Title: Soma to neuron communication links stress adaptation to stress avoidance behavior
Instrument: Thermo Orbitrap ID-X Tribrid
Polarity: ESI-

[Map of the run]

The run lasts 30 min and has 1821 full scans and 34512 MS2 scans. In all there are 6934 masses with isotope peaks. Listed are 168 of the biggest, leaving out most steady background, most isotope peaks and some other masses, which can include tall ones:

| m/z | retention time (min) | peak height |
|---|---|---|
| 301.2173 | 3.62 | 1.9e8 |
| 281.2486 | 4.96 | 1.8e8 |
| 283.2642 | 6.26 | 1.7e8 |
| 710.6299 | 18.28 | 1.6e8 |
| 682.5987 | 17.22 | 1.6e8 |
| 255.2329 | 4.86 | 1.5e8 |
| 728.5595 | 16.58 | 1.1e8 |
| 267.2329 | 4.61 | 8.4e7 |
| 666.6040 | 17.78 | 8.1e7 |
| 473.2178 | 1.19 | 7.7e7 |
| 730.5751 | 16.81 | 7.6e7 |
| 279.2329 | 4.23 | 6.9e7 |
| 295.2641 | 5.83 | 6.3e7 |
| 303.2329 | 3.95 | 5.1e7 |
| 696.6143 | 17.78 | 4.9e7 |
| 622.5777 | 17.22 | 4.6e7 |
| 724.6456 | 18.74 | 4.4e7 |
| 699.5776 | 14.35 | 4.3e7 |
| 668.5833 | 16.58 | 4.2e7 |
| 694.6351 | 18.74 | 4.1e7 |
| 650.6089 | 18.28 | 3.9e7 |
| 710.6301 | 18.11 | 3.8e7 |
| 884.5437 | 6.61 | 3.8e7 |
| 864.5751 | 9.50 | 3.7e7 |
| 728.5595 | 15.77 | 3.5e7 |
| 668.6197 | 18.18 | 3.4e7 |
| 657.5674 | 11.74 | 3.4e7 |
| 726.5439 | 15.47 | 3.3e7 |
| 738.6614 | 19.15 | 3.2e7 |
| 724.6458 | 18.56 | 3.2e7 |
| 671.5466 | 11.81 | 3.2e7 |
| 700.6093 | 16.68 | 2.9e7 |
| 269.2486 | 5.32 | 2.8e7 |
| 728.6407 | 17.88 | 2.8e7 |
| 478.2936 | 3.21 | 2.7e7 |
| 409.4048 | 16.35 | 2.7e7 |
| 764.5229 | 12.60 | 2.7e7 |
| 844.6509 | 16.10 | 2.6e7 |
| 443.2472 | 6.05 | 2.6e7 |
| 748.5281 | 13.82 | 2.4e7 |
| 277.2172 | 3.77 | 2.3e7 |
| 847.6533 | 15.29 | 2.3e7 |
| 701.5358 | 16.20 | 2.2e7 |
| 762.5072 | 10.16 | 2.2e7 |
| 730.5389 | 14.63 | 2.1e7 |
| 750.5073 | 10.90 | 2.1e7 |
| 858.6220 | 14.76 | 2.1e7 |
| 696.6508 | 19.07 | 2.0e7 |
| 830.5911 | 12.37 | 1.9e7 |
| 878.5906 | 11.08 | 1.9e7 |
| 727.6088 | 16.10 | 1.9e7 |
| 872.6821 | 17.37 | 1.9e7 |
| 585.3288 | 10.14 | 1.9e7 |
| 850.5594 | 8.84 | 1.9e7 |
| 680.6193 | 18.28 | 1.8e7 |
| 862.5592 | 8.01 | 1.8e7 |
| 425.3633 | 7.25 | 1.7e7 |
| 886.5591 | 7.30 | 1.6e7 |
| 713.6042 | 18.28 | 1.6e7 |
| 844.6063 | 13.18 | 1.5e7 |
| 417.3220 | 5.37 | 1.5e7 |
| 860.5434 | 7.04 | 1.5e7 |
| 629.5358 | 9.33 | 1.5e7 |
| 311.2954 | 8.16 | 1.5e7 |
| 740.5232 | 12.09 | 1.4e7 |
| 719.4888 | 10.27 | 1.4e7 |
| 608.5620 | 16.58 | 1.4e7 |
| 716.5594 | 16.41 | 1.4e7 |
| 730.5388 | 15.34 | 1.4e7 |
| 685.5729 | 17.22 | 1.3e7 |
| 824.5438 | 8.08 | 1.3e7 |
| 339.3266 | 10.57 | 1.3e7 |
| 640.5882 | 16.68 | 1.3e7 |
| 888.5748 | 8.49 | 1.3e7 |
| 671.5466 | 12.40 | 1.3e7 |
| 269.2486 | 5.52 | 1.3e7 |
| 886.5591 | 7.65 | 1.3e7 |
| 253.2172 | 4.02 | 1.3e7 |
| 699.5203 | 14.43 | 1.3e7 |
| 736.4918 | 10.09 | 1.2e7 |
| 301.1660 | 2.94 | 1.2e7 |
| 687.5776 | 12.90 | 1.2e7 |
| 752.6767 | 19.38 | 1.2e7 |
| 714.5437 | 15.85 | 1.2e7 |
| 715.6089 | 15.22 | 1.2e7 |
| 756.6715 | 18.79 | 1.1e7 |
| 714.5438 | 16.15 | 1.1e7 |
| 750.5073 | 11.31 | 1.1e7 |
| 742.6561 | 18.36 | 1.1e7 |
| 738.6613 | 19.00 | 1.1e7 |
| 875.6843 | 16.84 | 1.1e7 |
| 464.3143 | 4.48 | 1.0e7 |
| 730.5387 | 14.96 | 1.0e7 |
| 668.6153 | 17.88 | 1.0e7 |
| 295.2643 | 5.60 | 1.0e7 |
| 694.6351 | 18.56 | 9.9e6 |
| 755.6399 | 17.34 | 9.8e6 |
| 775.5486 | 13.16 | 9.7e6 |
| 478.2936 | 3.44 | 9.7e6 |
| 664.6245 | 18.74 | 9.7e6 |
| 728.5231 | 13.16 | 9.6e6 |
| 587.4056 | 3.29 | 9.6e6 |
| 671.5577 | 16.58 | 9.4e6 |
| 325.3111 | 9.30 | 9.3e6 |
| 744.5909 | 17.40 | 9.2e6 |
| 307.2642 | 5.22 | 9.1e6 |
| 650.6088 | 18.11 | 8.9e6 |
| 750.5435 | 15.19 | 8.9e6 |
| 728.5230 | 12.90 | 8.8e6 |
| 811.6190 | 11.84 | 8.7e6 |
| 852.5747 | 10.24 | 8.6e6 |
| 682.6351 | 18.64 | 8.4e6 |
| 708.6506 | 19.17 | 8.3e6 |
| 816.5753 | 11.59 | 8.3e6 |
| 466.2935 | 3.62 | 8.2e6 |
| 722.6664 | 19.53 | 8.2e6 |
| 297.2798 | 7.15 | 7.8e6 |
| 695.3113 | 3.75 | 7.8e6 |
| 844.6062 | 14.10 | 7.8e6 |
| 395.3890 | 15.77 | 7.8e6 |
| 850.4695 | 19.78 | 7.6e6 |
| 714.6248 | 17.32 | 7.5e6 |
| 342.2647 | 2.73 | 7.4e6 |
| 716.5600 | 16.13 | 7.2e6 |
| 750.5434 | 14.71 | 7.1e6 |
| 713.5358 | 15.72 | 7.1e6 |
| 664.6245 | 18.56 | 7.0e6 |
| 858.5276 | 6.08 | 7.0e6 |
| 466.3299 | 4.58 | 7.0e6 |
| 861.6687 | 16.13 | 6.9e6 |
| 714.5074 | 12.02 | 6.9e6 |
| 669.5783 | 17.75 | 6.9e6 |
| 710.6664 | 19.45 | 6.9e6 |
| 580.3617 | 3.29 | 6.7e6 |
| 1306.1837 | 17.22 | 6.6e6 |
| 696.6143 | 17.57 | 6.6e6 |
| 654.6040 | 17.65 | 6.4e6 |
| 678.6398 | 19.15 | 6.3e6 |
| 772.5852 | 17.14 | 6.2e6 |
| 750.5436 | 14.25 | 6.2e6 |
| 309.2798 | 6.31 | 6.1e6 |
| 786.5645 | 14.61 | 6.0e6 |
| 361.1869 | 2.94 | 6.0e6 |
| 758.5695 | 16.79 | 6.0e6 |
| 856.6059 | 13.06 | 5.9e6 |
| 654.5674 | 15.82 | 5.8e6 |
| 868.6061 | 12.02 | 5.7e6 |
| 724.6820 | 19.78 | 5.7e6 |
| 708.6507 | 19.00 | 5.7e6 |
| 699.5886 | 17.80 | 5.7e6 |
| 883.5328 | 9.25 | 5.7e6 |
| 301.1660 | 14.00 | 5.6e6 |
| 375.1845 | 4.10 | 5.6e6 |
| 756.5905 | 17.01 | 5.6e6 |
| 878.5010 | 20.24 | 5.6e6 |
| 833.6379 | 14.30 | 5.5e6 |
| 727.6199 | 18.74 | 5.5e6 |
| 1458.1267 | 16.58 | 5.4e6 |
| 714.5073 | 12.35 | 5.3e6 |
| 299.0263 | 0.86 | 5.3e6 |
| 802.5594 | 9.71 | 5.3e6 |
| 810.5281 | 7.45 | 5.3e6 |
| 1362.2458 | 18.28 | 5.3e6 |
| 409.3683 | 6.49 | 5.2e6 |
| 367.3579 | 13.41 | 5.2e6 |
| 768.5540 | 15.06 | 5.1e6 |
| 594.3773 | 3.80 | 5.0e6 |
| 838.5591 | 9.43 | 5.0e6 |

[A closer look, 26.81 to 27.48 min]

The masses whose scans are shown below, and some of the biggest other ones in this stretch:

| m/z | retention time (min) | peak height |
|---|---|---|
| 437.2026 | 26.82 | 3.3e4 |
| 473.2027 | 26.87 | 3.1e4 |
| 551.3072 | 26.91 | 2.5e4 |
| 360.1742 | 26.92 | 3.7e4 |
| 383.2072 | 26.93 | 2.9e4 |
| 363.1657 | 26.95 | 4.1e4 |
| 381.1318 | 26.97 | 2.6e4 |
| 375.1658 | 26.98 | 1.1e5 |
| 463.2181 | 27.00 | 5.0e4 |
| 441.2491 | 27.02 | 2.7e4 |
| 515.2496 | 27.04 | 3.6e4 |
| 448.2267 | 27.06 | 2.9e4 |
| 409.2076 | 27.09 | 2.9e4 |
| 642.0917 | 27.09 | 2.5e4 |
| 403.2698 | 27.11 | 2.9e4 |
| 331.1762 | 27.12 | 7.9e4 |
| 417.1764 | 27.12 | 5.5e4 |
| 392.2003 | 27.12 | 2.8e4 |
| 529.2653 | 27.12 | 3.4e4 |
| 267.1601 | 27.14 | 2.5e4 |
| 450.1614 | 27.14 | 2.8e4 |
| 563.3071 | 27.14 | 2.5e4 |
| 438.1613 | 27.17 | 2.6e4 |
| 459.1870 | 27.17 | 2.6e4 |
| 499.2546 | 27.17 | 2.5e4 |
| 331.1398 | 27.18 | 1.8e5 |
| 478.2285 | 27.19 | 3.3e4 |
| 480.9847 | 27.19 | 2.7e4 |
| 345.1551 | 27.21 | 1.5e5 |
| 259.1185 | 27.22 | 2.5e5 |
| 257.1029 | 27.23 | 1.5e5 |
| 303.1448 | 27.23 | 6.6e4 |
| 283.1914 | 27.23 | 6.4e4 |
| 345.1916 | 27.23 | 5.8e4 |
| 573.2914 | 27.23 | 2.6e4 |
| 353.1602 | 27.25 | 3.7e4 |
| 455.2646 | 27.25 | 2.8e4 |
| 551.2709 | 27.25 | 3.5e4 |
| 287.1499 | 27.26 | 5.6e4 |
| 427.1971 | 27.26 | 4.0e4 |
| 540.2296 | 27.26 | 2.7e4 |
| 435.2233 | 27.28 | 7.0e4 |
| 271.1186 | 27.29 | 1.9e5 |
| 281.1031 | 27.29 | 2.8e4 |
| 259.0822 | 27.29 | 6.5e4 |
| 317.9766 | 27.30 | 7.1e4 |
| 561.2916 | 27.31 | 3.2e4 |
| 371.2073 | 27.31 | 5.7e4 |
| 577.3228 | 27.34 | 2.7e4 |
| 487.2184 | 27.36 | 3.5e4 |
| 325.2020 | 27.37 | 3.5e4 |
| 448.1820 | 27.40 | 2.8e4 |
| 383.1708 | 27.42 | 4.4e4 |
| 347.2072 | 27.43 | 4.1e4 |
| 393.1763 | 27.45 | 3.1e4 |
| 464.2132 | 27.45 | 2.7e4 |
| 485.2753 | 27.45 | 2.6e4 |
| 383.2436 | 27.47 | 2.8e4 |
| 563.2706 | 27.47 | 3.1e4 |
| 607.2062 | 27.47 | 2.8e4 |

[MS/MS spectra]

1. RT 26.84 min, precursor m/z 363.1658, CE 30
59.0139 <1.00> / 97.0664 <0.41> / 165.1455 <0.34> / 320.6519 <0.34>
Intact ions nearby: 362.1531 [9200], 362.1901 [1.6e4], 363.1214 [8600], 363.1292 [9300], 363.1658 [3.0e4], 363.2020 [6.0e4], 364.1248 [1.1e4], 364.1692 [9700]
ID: The ion is C16H27O9-. Another ion of the same compound would help confirm this.
Peaks: 59.0139 = C2H3O2-; 97.0664 = C6H9O-

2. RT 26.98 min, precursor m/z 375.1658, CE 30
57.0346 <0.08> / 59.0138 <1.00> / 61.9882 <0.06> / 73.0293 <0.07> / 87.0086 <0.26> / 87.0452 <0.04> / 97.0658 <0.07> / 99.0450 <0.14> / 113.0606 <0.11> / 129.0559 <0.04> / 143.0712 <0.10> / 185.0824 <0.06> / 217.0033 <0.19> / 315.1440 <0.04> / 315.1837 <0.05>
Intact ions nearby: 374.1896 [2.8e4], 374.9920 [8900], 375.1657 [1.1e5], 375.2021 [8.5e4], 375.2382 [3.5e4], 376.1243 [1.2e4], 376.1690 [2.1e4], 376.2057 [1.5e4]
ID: The ion is C17H27O9-. Another ion of the same compound would help confirm this.
Peaks: 57.0346 = C3H5O-; 59.0138 = C2H3O2-; 73.0293 = C3H5O2-; 87.0086 = C3H3O3-; 97.0658 = C6H9O-; 99.0450 = C5H7O2-; 113.0606 = C6H9O2-; 129.0559 = C6H9O3-; 143.0712 = C7H11O3-; 185.0824 = C9H13O4- loss of C8H14O5

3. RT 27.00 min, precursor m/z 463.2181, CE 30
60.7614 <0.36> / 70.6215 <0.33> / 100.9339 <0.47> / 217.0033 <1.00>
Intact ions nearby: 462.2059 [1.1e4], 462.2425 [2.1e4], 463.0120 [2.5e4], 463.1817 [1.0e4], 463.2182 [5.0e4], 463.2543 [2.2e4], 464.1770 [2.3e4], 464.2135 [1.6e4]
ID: Ion formula probably C21H35O11-. Another ion of the same compound would help confirm this. Some main peaks are unassigned, so the spectrum may be mixed. The spectrum may be mixed.

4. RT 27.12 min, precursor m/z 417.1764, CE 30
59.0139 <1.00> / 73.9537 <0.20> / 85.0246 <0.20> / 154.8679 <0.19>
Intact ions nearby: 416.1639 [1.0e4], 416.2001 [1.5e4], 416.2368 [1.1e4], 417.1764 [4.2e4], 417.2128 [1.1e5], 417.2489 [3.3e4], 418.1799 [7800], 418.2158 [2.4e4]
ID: The ion is C19H29O10-.
Peaks: 59.0139 = C2H3O2-

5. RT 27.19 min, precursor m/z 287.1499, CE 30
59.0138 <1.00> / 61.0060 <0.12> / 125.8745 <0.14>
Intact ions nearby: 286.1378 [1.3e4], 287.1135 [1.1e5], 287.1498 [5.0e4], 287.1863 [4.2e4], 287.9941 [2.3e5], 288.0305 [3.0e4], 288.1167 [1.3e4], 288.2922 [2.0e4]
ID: The ion is C14H23O6-.
Peaks: 59.0138 = C2H3O2-

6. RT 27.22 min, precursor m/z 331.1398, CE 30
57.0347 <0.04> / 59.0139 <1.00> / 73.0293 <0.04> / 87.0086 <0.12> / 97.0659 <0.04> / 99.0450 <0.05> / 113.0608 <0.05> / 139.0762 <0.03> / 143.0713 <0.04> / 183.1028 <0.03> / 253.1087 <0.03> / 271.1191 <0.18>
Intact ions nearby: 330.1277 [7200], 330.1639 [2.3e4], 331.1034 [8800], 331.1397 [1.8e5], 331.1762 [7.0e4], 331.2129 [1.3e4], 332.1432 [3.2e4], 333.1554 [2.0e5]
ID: The ion is C15H23O8-.
Peaks: 57.0347 = C3H5O-; 59.0139 = C2H3O2-; 87.0086 = C3H3O3-; 97.0659 = C6H9O-; 99.0450 = C5H7O2-; 113.0608 = C6H9O2-; 271.1191 = C13H19O6- loss of C2H4O2

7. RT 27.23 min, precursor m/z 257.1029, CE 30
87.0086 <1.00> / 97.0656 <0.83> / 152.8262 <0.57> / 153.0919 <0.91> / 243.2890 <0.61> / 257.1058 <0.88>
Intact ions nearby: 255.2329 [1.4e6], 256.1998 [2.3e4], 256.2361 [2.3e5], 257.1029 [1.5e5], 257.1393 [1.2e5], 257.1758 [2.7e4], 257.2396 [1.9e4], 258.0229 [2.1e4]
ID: The ion is C12H17O6-.
Peaks: 87.0086 = C3H3O3- loss of C9H14O3; 97.0656 = C6H9O- loss of C6H8O5; 153.0919 = C9H13O2- loss of C3H4O4; 257.1058 = C12H17O6- (precursor)

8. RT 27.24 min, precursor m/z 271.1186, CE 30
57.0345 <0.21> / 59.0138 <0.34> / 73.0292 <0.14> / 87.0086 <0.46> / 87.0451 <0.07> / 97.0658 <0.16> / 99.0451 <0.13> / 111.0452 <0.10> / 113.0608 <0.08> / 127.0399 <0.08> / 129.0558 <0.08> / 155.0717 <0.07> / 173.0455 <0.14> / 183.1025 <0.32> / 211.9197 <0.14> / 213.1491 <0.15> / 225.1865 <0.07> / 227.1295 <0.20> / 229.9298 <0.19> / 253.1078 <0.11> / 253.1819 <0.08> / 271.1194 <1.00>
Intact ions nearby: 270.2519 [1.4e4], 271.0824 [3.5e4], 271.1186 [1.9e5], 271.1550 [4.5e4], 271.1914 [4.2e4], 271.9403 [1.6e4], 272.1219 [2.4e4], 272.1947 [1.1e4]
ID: Ion formula probably C13H19O6-.
Peaks: 57.0345 = C3H5O-; 59.0138 = C2H3O2-; 73.0292 = C3H5O2- loss of C10H14O4; 87.0086 = C3H3O3- loss of C10H16O3; 87.0451 = C4H7O2- loss of C9H12O4; 97.0658 = C6H9O- loss of C7H10O5; 99.0451 = C5H7O2- loss of C8H12O4; 111.0452 = C6H7O2- loss of C7H12O4; 113.0608 = C6H9O2- loss of C7H10O4; 127.0399 = C6H7O3- loss of C7H12O3; 129.0558 = C6H9O3- loss of C7H10O3; 155.0717 = C8H11O3- loss of C5H8O3; 173.0455 = C7H9O5- loss of C6H10O; 183.1025 = C10H15O3- loss of C3H4O3; 227.1295 = C12H19O4- loss of CO2; 253.1078 = C13H17O5- loss of H2O; 271.1194 = C13H19O6- (precursor)

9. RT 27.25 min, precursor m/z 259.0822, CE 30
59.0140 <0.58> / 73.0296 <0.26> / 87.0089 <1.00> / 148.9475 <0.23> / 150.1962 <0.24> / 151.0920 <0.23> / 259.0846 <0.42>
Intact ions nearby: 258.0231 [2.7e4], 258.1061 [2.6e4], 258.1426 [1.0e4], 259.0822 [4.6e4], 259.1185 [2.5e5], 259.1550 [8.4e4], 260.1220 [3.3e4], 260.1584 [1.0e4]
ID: The ion is C11H15O7-.
Peaks: 59.0140 = C2H3O2-; 73.0296 = C3H5O2- loss of C8H10O5; 87.0089 = C3H3O3- loss of C8H12O4; 259.0846 = C11H15O7- (precursor)

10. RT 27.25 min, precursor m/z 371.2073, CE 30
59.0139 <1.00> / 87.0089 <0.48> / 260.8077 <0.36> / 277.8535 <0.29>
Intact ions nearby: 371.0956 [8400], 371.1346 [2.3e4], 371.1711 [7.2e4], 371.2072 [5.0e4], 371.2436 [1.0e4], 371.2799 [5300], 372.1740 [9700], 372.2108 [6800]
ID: The ion is C19H31O7-.
Peaks: 59.0139 = C2H3O2-; 87.0089 = C3H3O3-

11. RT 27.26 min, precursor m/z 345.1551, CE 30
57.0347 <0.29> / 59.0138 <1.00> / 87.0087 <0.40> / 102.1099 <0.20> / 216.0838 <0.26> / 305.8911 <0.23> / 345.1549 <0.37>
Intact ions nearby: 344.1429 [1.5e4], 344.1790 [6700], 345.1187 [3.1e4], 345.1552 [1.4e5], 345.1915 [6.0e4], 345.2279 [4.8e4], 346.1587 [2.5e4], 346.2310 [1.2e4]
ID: The ion is C16H25O8-.
Peaks: 57.0347 = C3H5O-; 59.0138 = C2H3O2-; 87.0087 = C3H3O3-; 345.1549 = C16H25O8- (precursor)

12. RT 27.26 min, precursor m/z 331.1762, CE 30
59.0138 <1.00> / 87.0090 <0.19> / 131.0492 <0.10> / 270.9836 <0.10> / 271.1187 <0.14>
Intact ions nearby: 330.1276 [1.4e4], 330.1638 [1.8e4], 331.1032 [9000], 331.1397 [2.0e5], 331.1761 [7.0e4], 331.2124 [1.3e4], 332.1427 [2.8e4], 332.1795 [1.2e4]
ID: The ion is C16H27O7-.
Peaks: 59.0138 = C2H3O2-; 87.0090 = C3H3O3-; 271.1187 = C13H19O6- loss of C3H8O

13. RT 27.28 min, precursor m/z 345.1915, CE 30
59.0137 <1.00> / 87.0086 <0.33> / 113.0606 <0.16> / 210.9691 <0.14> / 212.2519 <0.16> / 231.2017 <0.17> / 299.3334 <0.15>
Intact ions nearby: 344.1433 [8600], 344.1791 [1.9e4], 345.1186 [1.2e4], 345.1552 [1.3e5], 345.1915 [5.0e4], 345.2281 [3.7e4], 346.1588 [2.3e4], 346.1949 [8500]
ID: The ion is C17H29O7-.
Peaks: 59.0137 = C2H3O2-; 87.0086 = C3H3O3-; 113.0606 = C6H9O2-

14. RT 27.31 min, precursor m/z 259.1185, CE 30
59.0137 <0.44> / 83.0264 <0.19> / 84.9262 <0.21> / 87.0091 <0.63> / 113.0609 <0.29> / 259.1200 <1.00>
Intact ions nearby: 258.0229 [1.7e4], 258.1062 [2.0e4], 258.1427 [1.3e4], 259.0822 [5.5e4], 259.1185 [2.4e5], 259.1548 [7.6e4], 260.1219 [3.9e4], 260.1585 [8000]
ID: The ion is C12H19O6-.
Structure candidates for C12H20O6 [M-H]-, most likely first: 8-[(2S,4S)-2,4-dihydroxy-3-oxooxolan-2-yl]octanoic acid, O=C(O)CCCCCCCC1(O)OCC(O)C1=O (0.09); CCCC=CC(=O)OC(CO)C1OCC(O)C1O (0.05); O=CC=CCCCOC1OC(CO)C(O)CC1O (0.05); none of these (0.81)
Peaks: 59.0137 = C2H3O2-; 87.0091 = C3H3O3- loss of C9H16O3; 113.0609 = C6H9O2- loss of C6H10O4; 259.1200 = C12H19O6- (precursor)

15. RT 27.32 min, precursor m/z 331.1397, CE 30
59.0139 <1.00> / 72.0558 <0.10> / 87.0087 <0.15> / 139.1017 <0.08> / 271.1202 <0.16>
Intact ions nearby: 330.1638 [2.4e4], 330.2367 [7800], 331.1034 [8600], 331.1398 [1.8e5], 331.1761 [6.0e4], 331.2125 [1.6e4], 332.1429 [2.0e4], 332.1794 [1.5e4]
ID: The ion is C15H23O8-.
Peaks: 59.0139 = C2H3O2-; 87.0087 = C3H3O3-

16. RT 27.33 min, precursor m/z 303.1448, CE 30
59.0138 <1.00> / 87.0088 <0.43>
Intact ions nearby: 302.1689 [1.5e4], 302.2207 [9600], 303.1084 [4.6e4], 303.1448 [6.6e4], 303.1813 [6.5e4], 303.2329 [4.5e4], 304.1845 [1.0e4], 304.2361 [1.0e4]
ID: The ion is C14H23O7-.
Peaks: 59.0138 = C2H3O2-; 87.0088 = C3H3O3-

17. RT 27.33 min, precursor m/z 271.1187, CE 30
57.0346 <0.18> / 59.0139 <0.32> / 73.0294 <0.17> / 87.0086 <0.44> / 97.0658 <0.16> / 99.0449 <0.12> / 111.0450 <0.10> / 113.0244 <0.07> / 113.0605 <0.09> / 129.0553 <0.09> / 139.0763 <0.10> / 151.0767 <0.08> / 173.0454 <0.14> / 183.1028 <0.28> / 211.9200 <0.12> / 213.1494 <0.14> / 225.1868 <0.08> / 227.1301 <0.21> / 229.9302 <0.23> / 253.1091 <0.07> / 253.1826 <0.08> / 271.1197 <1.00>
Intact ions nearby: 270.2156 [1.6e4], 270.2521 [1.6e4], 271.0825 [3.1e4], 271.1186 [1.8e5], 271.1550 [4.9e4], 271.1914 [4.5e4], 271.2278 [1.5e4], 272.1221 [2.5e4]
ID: The ion is C13H19O6-.
Peaks: 57.0346 = C3H5O-; 59.0139 = C2H3O2-; 73.0294 = C3H5O2- loss of C10H14O4; 87.0086 = C3H3O3- loss of C10H16O3; 97.0658 = C6H9O- loss of C7H10O5; 99.0449 = C5H7O2- loss of C8H12O4; 111.0450 = C6H7O2- loss of C7H12O4; 113.0244 = C5H5O3- loss of C8H14O3; 113.0605 = C6H9O2- loss of C7H10O4; 129.0553 = C6H9O3- loss of C7H10O3; 139.0763 = C8H11O2- loss of C5H8O4; 151.0767 = C9H11O2- loss of C4H8O4; 173.0454 = C7H9O5- loss of C6H10O; 183.1028 = C10H15O3- loss of C3H4O3; 253.1091 = C13H17O5- loss of H2O; 271.1197 = C13H19O6- (precursor)

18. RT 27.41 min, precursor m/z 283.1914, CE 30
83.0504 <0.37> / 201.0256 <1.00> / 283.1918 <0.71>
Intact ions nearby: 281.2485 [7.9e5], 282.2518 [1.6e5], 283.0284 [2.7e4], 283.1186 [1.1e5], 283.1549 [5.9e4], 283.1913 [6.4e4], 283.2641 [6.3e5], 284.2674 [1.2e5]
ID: The ion is C16H27O4-. This scan alone may not settle the call. The spectrum may be mixed.

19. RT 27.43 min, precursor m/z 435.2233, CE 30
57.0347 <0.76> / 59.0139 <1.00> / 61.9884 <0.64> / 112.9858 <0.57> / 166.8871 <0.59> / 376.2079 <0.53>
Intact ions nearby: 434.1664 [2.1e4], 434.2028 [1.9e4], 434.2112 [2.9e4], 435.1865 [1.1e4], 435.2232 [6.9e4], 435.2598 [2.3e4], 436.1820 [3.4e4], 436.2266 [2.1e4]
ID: The ion is C20H35O10-. This scan alone may not settle the call.

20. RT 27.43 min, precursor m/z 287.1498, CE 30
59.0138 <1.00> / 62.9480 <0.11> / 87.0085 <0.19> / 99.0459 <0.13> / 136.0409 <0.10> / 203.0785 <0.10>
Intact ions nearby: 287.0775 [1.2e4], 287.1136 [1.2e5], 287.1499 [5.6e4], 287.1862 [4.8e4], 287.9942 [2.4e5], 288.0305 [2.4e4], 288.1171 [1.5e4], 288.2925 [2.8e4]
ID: The ion is C14H23O6-.
Peaks: 59.0138 = C2H3O2-; 87.0085 = C3H3O3-; 99.0459 = C5H7O2- loss of C9H16O4

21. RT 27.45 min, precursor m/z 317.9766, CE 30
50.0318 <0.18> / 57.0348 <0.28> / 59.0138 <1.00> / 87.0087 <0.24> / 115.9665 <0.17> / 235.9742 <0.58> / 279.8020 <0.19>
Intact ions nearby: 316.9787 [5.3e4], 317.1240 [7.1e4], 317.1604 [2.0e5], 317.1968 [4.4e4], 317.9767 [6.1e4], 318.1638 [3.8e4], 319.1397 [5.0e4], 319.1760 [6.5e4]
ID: No annotation. The spectrum may be mixed.

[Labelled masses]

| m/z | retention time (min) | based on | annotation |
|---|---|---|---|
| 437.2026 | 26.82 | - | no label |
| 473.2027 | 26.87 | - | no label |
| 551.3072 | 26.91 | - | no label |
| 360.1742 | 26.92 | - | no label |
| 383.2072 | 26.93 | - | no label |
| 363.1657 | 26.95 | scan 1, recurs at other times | probably C16H27O9- (perhaps background, or a peak's tail) |
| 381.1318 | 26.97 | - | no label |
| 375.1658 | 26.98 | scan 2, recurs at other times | probably C17H27O9- (perhaps background, or a peak's tail) |
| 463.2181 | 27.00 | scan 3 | tentatively C21H35O11- (the spectrum may be mixed) |
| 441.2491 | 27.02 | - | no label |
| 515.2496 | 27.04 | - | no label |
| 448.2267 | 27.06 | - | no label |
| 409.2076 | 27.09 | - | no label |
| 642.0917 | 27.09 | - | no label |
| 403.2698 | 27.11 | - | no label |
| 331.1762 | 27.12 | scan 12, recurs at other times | C16H27O7- (perhaps background, or a peak's tail) |
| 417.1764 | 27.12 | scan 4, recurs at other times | C19H29O10- (perhaps background, or a peak's tail) |
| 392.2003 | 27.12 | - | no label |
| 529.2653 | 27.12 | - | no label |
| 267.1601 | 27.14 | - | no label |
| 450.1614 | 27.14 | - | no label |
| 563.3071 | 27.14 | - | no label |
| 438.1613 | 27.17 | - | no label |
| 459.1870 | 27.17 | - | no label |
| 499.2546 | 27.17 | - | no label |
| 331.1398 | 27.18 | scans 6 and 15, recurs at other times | C15H23O8- (perhaps background, or a peak's tail) |
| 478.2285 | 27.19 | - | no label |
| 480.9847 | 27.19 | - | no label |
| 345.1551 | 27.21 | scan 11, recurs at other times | C16H25O8- (perhaps background, or a peak's tail) |
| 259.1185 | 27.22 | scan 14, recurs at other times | C12H19O6- (perhaps background, or a peak's tail) |
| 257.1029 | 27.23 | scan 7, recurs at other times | C12H17O6- (perhaps background, or a peak's tail) |
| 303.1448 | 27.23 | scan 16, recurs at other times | C14H23O7- (perhaps background, or a peak's tail) |
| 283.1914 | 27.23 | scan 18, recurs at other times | probably C16H27O4- (the spectrum may be mixed) (perhaps background, or a peak's tail) |
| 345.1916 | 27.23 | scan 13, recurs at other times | C17H29O7- (perhaps background, or a peak's tail) |
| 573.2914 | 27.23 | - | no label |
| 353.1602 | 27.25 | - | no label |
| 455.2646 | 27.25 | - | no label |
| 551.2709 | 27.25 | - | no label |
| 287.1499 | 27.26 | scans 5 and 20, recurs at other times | C14H23O6- (perhaps background, or a peak's tail) |
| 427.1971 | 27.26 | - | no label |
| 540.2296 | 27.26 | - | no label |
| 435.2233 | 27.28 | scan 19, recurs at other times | probably C20H35O10- (perhaps background, or a peak's tail) |
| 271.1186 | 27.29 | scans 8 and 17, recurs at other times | tentatively C13H19O6- (perhaps background, or a peak's tail) |
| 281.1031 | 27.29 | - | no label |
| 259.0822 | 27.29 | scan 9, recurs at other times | C11H15O7- (perhaps background, or a peak's tail) |
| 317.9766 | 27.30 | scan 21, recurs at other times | no label (perhaps background, or a peak's tail) |
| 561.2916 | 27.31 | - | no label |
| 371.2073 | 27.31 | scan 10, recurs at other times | C19H31O7- (perhaps background, or a peak's tail) |
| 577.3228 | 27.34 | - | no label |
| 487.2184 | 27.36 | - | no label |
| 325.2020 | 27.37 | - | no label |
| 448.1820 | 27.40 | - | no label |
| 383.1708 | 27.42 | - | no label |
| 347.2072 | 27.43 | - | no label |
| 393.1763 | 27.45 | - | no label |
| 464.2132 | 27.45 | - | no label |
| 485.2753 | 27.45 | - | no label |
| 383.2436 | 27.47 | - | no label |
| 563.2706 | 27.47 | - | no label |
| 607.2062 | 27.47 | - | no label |